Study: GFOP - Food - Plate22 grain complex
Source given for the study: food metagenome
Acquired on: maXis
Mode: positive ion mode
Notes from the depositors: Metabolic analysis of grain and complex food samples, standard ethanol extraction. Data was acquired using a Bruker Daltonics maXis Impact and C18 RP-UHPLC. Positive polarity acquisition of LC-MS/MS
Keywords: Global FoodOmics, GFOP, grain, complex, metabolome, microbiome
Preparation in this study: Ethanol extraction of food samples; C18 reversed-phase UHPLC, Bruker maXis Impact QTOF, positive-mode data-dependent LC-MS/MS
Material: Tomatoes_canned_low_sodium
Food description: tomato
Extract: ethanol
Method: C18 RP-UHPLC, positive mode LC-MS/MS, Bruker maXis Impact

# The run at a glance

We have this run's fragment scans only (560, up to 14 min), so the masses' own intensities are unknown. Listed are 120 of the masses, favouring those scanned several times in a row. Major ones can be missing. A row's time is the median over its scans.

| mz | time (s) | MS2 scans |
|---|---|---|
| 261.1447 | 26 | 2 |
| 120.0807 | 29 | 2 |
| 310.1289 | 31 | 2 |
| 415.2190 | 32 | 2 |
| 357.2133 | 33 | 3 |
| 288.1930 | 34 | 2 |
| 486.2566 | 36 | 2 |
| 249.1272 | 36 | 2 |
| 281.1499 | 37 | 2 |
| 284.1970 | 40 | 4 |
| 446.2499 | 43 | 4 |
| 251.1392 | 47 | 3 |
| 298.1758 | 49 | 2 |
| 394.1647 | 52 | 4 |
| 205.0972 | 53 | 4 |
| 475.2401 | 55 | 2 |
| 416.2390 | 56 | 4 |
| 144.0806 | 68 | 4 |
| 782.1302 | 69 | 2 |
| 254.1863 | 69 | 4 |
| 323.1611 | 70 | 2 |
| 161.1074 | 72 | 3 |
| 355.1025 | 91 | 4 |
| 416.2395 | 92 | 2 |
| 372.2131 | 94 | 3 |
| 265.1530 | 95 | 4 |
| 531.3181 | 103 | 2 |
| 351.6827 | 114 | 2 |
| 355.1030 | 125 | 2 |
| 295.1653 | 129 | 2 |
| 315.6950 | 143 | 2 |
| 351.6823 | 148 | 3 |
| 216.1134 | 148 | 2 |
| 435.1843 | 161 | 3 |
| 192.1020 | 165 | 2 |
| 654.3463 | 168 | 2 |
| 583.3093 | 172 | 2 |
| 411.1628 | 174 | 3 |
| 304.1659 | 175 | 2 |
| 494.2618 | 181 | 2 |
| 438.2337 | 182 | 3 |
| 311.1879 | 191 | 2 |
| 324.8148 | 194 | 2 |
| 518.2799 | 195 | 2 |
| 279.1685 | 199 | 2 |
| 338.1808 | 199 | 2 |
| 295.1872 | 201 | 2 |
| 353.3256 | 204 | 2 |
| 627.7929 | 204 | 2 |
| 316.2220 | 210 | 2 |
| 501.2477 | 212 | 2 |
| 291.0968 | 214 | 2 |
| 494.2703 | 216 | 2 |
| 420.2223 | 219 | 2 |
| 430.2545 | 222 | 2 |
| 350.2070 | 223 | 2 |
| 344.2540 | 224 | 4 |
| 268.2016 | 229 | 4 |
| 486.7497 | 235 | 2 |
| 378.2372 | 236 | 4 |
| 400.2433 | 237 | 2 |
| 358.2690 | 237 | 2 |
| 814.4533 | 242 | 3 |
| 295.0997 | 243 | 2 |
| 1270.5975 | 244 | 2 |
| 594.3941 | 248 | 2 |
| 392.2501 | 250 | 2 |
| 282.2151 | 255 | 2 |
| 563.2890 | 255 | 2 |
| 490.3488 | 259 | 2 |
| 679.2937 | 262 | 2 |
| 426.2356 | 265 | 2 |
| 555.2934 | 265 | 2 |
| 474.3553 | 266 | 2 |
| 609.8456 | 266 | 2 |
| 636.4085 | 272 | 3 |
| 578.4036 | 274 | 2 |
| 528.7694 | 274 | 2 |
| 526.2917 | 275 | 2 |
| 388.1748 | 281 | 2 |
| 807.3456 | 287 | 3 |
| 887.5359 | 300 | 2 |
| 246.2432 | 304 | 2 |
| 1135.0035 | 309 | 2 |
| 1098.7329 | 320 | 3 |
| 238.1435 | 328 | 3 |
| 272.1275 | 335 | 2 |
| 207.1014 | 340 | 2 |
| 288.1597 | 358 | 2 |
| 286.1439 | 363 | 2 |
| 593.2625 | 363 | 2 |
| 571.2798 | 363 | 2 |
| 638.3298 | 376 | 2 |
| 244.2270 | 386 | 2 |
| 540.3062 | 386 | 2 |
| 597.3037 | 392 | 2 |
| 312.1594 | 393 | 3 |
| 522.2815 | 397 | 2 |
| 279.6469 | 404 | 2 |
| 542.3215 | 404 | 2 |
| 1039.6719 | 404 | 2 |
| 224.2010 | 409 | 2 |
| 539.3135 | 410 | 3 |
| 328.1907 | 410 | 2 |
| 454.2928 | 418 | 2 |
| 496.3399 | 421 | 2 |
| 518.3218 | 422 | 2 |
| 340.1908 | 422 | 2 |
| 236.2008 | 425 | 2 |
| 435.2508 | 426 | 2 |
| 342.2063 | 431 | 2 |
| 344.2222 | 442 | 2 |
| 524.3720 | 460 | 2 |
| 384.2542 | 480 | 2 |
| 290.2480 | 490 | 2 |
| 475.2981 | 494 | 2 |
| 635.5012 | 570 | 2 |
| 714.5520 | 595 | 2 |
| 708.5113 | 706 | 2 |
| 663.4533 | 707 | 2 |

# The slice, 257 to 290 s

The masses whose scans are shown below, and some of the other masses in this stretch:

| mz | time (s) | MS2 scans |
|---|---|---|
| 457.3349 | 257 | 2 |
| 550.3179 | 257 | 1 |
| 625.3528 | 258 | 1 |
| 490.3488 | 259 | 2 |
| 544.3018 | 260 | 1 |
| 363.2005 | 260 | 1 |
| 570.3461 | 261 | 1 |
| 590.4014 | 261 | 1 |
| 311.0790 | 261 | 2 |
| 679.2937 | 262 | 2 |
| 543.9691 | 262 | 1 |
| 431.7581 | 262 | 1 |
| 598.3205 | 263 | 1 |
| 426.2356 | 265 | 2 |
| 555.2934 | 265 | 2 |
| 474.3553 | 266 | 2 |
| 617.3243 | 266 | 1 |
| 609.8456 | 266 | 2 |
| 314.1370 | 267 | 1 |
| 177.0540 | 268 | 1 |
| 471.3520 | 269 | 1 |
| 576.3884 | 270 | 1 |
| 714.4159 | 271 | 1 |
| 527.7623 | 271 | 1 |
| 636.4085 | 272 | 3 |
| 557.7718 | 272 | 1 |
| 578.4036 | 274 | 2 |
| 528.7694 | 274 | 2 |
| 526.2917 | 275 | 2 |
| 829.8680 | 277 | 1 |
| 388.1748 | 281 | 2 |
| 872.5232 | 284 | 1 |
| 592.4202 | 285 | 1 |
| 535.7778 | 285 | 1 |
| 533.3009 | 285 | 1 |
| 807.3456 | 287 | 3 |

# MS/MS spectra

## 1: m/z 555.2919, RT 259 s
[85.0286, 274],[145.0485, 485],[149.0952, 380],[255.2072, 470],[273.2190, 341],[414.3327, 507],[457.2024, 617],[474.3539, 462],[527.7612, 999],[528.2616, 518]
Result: Low-mass fragments fit 85.0286 C4H5O2+. No confident formula. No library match.

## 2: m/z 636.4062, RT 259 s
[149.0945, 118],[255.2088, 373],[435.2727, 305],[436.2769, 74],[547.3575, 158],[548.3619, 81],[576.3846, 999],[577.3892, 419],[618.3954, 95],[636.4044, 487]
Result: Neutral losses: C2H4O2 to 576.3846. No confident formula. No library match.

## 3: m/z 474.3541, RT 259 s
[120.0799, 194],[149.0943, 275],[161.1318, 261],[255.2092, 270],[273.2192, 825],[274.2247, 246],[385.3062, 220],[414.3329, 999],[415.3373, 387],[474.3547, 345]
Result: Neutral losses: C2H4O2 to 414.3329. Low-mass fragments fit 161.1318 C12H17+. No confident formula. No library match.

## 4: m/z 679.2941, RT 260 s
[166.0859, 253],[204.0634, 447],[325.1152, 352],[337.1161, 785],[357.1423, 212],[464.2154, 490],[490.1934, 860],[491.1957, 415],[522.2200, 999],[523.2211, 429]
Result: Tentatively Hv-NCC-1, COC(=O)C1C(=O)c2c([nH]c(Cc3[nH]c(C=O)c(C)c3CCO)c2C)C1c1[nH]c(CC2NC(=O)C(C(O)CO)=C2C)c(C)c1CCC(=O)O (C35H42N4O10, [M+H]+). Class: Tetrapyrroles and derivatives.
Ranked candidates for C35H42N4O10 [M+H]+:
Hv-NCC-1, COC(=O)C1C(=O)c2c([nH]c(Cc3[nH]c(C=O)c(C)c3CCO)c2C)C1c1[nH]c(CC2NC(=O)C(C(O)CO)=C2C)c(C)c1CCC(=O)O 65%
none of these 35%
Fragment ions:
166.0859 = C9H12NO2+
337.1161 = C19H17N2O4+
357.1423 = C19H21N2O5+
464.2154 = C26H30N3O5+
490.1934 = C24H30N2O9+•

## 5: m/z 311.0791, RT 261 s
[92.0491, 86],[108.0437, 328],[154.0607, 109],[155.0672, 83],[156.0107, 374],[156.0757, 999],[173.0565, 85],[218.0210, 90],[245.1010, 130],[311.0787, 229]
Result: Likely Sulfadimethoxine, COc1cc(NS(=O)(=O)c2ccc(N)cc2)nc(OC)n1 (C12H14N4O4S, [M+H]+). Class: Benzene and substituted derivatives.
Ranked candidates for C12H14N4O4S [M+H]+:
Sulfadimethoxine, COc1cc(NS(=O)(=O)c2ccc(N)cc2)nc(OC)n1 79%
sulphamoprine, COc1cc(OC)nc(NS(=O)(=O)c2ccc(N)cc2)n1 9%
Sulfadoxine, COc1ncnc(NS(=O)(=O)c2ccc(N)cc2)c1OC 5%
none of these 7%
Fragment ions:
92.0491 = C6H6N+ (*c1ccc(N)cc1)
108.0437 = C6H6NO+
154.0607 = C6H8N3O2+ (*Nc1cc(OC)nc(OC)n1)
156.0107 = C6H6NO2S+ (*S(=O)(=O)c1ccc(N)cc1)
156.0757 = C6H10N3O2+ (*Nc1cc(OC)nc(OC)n1)
311.0787 = C12H15N4O4S+ (precursor)

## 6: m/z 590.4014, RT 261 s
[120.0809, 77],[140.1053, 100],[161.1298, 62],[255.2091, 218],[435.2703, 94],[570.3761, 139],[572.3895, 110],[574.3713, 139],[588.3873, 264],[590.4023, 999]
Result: Neutral losses: H2O to 572.3895. No confident formula. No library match.

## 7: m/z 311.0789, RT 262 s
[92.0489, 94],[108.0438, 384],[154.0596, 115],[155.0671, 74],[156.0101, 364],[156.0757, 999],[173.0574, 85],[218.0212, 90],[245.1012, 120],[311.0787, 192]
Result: Likely Sulfadimethoxine, COc1cc(NS(=O)(=O)c2ccc(N)cc2)nc(OC)n1 (C12H14N4O4S, [M+H]+). Class: Benzene and substituted derivatives.
Ranked candidates for C12H14N4O4S [M+H]+:
Sulfadimethoxine, COc1cc(NS(=O)(=O)c2ccc(N)cc2)nc(OC)n1 79%
sulphamoprine, COc1cc(OC)nc(NS(=O)(=O)c2ccc(N)cc2)n1 9%
Sulfadoxine, COc1ncnc(NS(=O)(=O)c2ccc(N)cc2)c1OC 5%
none of these 7%
Fragment ions:
92.0489 = C6H6N+ (*c1ccc(N)cc1)
108.0438 = C6H6NO+
156.0101 = C4H4N4OS+•
156.0757 = C6H10N3O2+ (*Nc1cc(OC)nc(OC)n1)
311.0787 = C12H15N4O4S+ (precursor)

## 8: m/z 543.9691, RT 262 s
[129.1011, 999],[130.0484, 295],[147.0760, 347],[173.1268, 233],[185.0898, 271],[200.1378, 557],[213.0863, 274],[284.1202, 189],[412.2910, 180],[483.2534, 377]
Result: Low-mass fragments fit 147.0760 C5H11N2O3+. No confident formula. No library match.

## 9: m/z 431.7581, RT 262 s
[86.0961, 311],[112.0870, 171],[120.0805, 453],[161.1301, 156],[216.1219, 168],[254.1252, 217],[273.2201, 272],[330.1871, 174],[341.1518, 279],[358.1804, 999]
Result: Low-mass fragments fit 86.0961 C5H12N+. Possible markers: 86.0961 (leucine or isoleucine immonium). No confident formula. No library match.

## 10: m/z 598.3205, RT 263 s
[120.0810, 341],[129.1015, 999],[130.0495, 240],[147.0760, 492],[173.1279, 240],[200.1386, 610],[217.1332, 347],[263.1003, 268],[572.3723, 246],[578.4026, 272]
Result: Low-mass fragments fit 147.0760 C5H11N2O3+, 130.0495 C5H8NO3+. No confident formula. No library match.

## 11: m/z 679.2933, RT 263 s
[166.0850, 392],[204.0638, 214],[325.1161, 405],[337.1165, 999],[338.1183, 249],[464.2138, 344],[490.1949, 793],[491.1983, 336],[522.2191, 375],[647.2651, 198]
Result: Tentatively Hv-NCC-1, COC(=O)C1C(=O)c2c([nH]c(Cc3[nH]c(C=O)c(C)c3CCO)c2C)C1c1[nH]c(CC2NC(=O)C(C(O)CO)=C2C)c(C)c1CCC(=O)O (C35H42N4O10, [M+H]+). Class: Tetrapyrroles and derivatives.
Ranked candidates for C35H42N4O10 [M+H]+:
Hv-NCC-1, COC(=O)C1C(=O)c2c([nH]c(Cc3[nH]c(C=O)c(C)c3CCO)c2C)C1c1[nH]c(CC2NC(=O)C(C(O)CO)=C2C)c(C)c1CCC(=O)O 69%
none of these 31%
Fragment ions:
166.0850 = C7H10N4O+•
204.0638 = C9H8N4O2+•
325.1161 = C18H17N2O4+
337.1165 = C19H17N2O4+
464.2138 = C23H32N2O8+•
490.1949 = C27H28N3O6+
522.2191 = C25H34N2O10+•

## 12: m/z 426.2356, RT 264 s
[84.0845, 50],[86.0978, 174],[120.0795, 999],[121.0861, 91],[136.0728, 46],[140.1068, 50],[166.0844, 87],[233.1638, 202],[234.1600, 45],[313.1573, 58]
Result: Low-mass fragments fit 140.1068 C8H14NO+, 121.0861 C5H13O3+. No confident formula. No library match.

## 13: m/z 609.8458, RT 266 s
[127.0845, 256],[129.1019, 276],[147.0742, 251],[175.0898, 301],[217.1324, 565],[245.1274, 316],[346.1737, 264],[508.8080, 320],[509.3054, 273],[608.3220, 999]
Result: No confident formula. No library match.

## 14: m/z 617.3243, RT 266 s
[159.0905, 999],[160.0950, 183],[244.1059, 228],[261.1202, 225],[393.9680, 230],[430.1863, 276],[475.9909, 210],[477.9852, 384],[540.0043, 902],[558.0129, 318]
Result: No confident formula. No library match.

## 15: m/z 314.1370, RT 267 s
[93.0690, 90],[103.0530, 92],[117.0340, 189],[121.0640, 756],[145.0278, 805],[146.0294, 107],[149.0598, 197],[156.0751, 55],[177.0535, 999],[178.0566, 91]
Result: Putatively feruloyltyramine (C18H19NO4, [M+H]+): COc1cc(C=CC(=O)NCCc2ccc(O)cc2)ccc1O. Compound class: Benzenoids > Phenols.
Fragment ions:
93.0690 = C7H9+
117.0340 = C8H5O+
121.0640 = C8H9O+ (*CCc1ccc(O)cc1)
145.0278 = C9H5O2+
149.0598 = C9H9O2+ (*C=Cc1ccc(O)c(OC)c1)
177.0535 = C10H9O3+ feruloyl acylium

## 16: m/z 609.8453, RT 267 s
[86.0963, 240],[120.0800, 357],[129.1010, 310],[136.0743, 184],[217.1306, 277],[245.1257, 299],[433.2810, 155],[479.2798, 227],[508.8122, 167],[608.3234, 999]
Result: Low-mass fragments fit 86.0963 C5H12N+. Possible markers: 86.0963 (leucine or isoleucine immonium). No confident formula. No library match.

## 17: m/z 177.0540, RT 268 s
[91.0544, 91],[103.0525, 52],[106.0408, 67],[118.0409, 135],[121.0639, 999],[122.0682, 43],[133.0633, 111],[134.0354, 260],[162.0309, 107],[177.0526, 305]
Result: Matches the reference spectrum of herniarin. Formula C10H8O3, ion [M+H]+, structure COc1ccc2ccc(=O)oc2c1.
Fragment ions:
91.0544 = C7H7+
118.0409 = C8H6O+•
121.0639 = C8H9O+
134.0354 = C8H6O2+•
162.0309 = C9H6O3+•
177.0526 = C10H9O3+ (precursor)

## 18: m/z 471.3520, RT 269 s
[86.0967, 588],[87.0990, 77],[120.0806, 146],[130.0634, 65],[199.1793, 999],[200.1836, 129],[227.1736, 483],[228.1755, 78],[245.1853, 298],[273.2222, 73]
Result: Likely formula C24H46N4O5 ([M+H]+, ion C24H47N4O5+).
Fragment ions:
86.0967 = C5H12N+
199.1793 = C11H23N2O+
245.1853 = C12H25N2O3+

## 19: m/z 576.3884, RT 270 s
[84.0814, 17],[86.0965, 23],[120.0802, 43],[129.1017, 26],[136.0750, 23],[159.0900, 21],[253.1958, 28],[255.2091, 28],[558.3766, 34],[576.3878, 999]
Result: Ion formula probably C33H54NO7+.
Ranked candidates for C33H53NO7 [M+H]+:
3beta-{O-glucopyranosyloxy}-22alphaN-spirosol-5-ene, CC1CCC2(NC1)OC1CC3C4CC=C5CC(OC6OC(CO)C(O)C(O)C6O)CCC5(C)C4CCC3(C)C1C2C 44%
none of these 56%
Fragment ions:
84.0814 = C5H10N+
86.0965 = C5H12N+
136.0750 = C8H10NO+
253.1958 = C19H25+
255.2091 = C19H27+
558.3766 = C33H52NO6+
576.3878 = C33H54NO7+ (precursor)

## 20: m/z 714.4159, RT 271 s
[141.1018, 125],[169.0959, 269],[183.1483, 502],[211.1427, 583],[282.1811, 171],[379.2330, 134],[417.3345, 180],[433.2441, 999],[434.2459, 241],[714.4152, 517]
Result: No confident formula. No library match.

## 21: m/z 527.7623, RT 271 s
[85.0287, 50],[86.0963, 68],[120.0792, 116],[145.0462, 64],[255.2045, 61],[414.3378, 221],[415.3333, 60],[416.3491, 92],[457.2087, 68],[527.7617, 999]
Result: Low-mass fragments fit 86.0963 C5H12N+, 85.0287 C4H5O2+. Possible markers: 86.0963 (leucine or isoleucine immonium). No confident formula. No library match.

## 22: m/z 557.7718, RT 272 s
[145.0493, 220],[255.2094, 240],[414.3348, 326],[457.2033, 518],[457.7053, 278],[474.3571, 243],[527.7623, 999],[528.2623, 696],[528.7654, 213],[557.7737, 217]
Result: Neutral losses: CH2O to 527.7623. No confident formula. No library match.

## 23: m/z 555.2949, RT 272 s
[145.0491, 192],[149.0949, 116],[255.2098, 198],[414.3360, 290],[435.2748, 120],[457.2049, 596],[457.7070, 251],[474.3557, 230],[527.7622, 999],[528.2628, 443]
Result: No confident formula. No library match.

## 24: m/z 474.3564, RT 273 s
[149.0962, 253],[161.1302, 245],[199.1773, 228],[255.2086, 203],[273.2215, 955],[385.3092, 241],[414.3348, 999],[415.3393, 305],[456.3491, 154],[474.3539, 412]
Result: Neutral losses: C2H4O2 to 414.3348. Low-mass fragments fit 149.0962 C10H13O+. No confident formula. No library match.

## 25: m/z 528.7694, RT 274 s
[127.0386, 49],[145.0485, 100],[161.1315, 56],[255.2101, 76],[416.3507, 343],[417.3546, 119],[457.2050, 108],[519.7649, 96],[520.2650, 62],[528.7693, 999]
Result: Low-mass fragments fit 161.1315 C12H17+. No confident formula. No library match.

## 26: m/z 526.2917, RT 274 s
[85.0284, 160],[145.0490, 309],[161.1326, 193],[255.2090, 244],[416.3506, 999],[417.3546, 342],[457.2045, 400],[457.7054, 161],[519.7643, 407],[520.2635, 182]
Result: Low-mass fragments fit 161.1326 C12H17+, 85.0284 C4H5O2+. No confident formula. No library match.

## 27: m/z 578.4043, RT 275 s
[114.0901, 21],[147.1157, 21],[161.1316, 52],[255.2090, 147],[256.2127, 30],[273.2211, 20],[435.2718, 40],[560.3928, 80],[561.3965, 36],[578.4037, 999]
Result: Likely CC1CCC2(NC1)OC1CC3C4CCC5CC(OC6OC(CO)C(O)C(O)C6O)CCC5(C)C4CCC3(C)C1C2C or a close isomer (C33H55NO7, [M+H]+). Class: Steroids and steroid derivatives.
Fragment ions:
147.1157 = C11H15+
161.1316 = C12H17+
255.2090 = C19H27+
273.2211 = C19H29O+
435.2718 = C25H39O6+
560.3928 = C33H54NO6+
578.4037 = C33H56NO7+ (precursor)

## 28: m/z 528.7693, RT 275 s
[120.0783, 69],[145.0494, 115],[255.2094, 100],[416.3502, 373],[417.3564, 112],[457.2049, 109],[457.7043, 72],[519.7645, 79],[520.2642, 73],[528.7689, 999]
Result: No confident formula. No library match.

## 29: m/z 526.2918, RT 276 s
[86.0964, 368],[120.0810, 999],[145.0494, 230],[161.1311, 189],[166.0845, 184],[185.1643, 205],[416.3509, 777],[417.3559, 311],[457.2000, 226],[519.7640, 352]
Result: Low-mass fragments fit 86.0964 C5H12N+. Possible markers: 86.0964 (leucine or isoleucine immonium). No confident formula. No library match.

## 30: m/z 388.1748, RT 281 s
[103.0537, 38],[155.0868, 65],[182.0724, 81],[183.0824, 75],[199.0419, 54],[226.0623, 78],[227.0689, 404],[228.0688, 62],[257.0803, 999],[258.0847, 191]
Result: Likely formula C21H22O6 ([M+NH4]+, ion C21H26NO6+).
Fragment ions:
227.0689 = C14H11O3+
257.0803 = C15H13O4+

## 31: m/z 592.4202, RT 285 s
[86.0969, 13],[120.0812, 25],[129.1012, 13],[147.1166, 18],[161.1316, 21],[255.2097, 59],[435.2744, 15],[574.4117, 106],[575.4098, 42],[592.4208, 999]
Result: Low-mass fragments fit 161.1316 C12H17+, 147.1166 C11H15+, 86.0969 C5H12N+. No confident formula. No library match.

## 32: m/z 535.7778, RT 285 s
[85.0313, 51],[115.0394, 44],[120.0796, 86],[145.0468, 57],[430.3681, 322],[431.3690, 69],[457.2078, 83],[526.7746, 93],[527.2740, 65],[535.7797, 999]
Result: Low-mass fragments fit 115.0394 C5H7O3+. No confident formula. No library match.

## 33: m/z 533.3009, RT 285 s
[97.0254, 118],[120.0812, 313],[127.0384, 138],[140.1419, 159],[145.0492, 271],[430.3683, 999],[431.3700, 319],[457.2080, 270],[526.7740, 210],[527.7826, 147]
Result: No confident formula. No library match.

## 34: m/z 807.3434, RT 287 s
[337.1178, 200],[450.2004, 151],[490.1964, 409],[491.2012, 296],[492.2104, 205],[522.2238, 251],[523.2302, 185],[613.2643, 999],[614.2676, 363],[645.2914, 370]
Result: [M+H]+ of C41H50N4O13; a weak lead is C=CC1=C(C)C(Cc2[nH]c(C3c4[nH]c(Cc5[nH]c(C=O)c(C)c5CCOC5OC(CO)C(O)C(O)C5O)c(C)c4C(=O)C3C(=O)OC)c(CCC(=O)O)c2C)NC1=O or something close to it. Class: Tetrapyrroles and derivatives.
Fragment ions:
450.2004 = C25H28N3O5+
490.1964 = C27H28N3O6+
491.2012 = C24H31N2O9+
492.2104 = C27H30N3O6+
522.2238 = C28H32N3O7+
645.2914 = C35H41N4O8+

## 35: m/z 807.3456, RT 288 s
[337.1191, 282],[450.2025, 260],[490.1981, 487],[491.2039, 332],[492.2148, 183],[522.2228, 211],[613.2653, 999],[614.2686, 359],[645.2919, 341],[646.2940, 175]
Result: [M+H]+ of C41H50N4O13; a weak lead is C=CC1=C(C)C(Cc2[nH]c(C3c4[nH]c(Cc5[nH]c(C=O)c(C)c5CCOC5OC(CO)C(O)C(O)C5O)c(C)c4C(=O)C3C(=O)OC)c(CCC(=O)O)c2C)NC1=O or something close to it. Class: Tetrapyrroles and derivatives.
Fragment ions:
450.2025 = C25H28N3O5+
522.2228 = C28H32N3O7+
645.2919 = C35H41N4O8+
646.2940 = C32H44N3O11+

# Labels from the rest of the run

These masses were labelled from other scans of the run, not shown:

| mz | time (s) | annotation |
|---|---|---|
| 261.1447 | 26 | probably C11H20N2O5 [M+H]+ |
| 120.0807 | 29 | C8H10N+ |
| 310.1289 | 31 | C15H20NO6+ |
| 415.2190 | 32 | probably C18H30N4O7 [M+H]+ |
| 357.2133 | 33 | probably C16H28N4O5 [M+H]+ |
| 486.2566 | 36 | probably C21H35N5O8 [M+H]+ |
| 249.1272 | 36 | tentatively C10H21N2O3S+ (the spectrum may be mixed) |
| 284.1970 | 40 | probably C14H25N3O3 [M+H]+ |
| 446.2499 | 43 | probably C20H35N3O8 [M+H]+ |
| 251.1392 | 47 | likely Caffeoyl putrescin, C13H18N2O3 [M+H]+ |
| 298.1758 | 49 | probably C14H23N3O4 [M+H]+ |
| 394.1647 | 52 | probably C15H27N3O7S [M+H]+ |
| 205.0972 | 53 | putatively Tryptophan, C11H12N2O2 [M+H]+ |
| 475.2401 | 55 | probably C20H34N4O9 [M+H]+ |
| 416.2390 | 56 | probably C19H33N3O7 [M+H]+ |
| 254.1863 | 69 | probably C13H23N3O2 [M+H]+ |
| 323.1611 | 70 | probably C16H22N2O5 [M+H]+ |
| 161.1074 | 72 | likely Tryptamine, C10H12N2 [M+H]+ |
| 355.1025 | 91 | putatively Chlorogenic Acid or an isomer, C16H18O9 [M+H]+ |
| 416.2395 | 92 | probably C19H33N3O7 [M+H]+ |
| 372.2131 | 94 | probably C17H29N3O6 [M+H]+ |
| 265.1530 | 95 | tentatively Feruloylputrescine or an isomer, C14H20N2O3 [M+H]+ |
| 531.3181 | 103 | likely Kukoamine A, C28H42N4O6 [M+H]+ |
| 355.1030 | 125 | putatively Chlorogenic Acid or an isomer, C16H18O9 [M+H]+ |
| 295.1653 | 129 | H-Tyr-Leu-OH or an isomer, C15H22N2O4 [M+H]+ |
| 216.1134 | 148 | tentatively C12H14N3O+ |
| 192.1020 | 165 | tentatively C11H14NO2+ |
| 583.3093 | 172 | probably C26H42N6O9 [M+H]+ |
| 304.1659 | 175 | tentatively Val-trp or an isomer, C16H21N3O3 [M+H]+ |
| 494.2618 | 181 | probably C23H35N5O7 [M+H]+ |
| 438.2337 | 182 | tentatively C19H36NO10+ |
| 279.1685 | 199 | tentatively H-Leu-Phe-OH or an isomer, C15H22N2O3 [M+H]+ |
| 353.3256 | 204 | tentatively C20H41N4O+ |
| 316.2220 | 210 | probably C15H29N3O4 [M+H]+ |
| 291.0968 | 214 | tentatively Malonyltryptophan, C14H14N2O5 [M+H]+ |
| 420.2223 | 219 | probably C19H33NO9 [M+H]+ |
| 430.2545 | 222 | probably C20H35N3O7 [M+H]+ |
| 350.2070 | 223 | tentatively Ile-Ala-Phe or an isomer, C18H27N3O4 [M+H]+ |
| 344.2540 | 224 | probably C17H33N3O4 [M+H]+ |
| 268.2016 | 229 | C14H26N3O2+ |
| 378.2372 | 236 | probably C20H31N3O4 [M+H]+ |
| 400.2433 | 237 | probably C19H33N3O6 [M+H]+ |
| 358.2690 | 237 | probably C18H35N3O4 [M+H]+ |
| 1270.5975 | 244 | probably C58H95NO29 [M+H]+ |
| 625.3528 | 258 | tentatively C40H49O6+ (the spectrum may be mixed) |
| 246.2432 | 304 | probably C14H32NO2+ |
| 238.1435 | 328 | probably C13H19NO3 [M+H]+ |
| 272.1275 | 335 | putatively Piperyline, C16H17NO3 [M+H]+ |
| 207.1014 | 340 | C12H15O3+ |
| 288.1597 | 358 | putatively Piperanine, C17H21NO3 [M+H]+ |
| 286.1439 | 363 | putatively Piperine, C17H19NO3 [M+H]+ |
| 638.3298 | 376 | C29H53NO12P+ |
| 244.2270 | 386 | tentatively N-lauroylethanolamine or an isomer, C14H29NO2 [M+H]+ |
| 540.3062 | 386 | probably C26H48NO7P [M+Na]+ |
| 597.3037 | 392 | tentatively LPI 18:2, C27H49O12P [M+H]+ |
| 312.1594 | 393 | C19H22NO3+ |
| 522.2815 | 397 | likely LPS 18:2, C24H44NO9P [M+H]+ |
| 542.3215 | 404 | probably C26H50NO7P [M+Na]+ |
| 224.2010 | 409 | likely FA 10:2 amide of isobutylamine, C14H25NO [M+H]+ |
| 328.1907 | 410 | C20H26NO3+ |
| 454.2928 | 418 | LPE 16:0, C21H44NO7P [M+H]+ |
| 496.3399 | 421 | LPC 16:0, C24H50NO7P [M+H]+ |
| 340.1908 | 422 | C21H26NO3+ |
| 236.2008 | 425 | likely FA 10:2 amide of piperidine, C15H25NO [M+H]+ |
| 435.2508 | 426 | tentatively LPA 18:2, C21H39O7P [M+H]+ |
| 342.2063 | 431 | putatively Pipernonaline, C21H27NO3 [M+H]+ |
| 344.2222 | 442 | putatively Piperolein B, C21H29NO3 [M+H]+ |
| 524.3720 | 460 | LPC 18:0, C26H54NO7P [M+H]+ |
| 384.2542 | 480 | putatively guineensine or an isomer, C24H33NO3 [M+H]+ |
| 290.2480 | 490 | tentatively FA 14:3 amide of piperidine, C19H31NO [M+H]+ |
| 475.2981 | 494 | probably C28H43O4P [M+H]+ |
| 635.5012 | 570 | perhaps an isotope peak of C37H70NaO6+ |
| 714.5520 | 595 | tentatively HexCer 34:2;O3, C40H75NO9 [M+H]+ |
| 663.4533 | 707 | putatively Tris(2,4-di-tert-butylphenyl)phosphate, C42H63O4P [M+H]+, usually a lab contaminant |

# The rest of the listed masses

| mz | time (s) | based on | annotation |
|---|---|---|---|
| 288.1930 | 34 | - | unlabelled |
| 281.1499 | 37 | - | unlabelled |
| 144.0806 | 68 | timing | probably [M+H-NH3]+ of the molecule that gives 161.1074 (likely Tryptamine) |
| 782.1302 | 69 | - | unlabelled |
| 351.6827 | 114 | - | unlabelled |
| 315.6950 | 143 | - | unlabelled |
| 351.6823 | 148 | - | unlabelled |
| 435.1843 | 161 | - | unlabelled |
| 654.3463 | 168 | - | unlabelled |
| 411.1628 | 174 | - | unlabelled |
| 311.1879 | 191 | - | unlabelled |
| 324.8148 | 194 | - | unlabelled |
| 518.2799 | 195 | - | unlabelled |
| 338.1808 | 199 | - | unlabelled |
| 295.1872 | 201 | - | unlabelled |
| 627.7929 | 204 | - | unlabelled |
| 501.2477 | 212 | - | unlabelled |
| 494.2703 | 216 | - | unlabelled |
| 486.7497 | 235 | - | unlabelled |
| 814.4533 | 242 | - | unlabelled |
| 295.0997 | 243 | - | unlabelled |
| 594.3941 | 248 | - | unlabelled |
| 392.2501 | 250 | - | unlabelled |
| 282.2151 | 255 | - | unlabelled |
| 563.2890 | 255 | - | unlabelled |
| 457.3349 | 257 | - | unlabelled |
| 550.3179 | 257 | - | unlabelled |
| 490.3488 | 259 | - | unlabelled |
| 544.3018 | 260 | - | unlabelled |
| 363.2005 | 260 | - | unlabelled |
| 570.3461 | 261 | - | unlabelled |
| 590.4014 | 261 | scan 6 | unlabelled |
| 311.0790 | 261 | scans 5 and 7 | likely Sulfadimethoxine, C12H14N4O4S [M+H]+, often an added standard |
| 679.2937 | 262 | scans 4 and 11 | tentatively Hv-NCC-1, C35H42N4O10 [M+H]+ |
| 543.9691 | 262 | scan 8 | unlabelled |
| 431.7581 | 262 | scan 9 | unlabelled |
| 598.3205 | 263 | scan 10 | unlabelled |
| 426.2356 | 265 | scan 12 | unlabelled |
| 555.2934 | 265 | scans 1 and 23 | unlabelled |
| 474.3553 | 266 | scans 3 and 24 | unlabelled |
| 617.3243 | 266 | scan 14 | unlabelled |
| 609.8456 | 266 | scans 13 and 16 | unlabelled |
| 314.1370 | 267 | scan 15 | putatively feruloyltyramine, C18H19NO4 [M+H]+ |
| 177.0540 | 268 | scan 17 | putatively herniarin, C10H8O3 [M+H]+ |
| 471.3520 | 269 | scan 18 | probably C24H46N4O5 [M+H]+ |
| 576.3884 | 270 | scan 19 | tentatively C33H54NO7+ |
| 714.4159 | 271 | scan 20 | unlabelled |
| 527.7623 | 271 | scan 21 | unlabelled |
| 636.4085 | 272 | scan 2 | unlabelled |
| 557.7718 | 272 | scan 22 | unlabelled |
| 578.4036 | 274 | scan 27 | likely CC1CCC2(NC1)OC1CC3C4CCC5CC(OC6OC(CO)C(O)C(O)C6O)CCC5(C)C4CCC3(C)C1C2C or an isomer, C33H55NO7 [M+H]+ |
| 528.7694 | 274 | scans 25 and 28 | unlabelled |
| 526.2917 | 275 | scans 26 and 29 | unlabelled |
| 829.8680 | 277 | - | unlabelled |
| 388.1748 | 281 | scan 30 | probably C21H22O6 [M+NH4]+ |
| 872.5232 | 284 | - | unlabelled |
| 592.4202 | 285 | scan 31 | unlabelled |
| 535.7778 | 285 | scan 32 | unlabelled |
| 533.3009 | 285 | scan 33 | unlabelled |
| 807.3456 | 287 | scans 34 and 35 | tentatively C=CC1=C(C)C(Cc2[nH]c(C3c4[nH]c(Cc5[nH]c(C=O)c(C)c5CCOC5OC(CO)C(O)C(O)C5O)c(C)c4C(=O)C3C(=O)OC)c(CCC(=O)O)c2C)NC1=O or an isomer, C41H50N4O13 [M+H]+ |
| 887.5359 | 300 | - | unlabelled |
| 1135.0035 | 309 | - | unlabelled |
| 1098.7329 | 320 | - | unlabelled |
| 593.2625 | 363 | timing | probably [2M+Na]+ of the molecule that gives 286.1439 (putatively Piperine) |
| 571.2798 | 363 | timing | probably [2M+H]+ of the molecule that gives 286.1439 (putatively Piperine) |
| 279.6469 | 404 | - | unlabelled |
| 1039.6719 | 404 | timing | probably [2M+H]+ of the molecule that gives 542.3215 (C26H50NO7P) |
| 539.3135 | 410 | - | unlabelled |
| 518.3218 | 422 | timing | probably [M+Na]+ of the molecule that gives 496.3399 (LPC 16:0) |
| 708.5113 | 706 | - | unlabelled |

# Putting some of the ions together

- At 72 s, 2 masses probably come from one molecule, likely Tryptamine (C10H12N2): 161.1074 [M+H]+ and 144.0806 [M+H-NH3]+.
- At 363 s, 3 masses probably come from one molecule, putatively Piperine (C17H19NO3): 286.1439 [M+H]+, 571.2798 [2M+H]+ and 593.2625 [2M+Na]+.
- At 404 s, 2 masses probably come from one molecule, C26H50NO7P: 542.3215 [M+Na]+ and 1039.6719 [2M+H]+.
- At 421 s, 2 masses probably come from one molecule, LPC 16:0 (C24H50NO7P): 496.3399 [M+H]+ and 518.3218 [M+Na]+.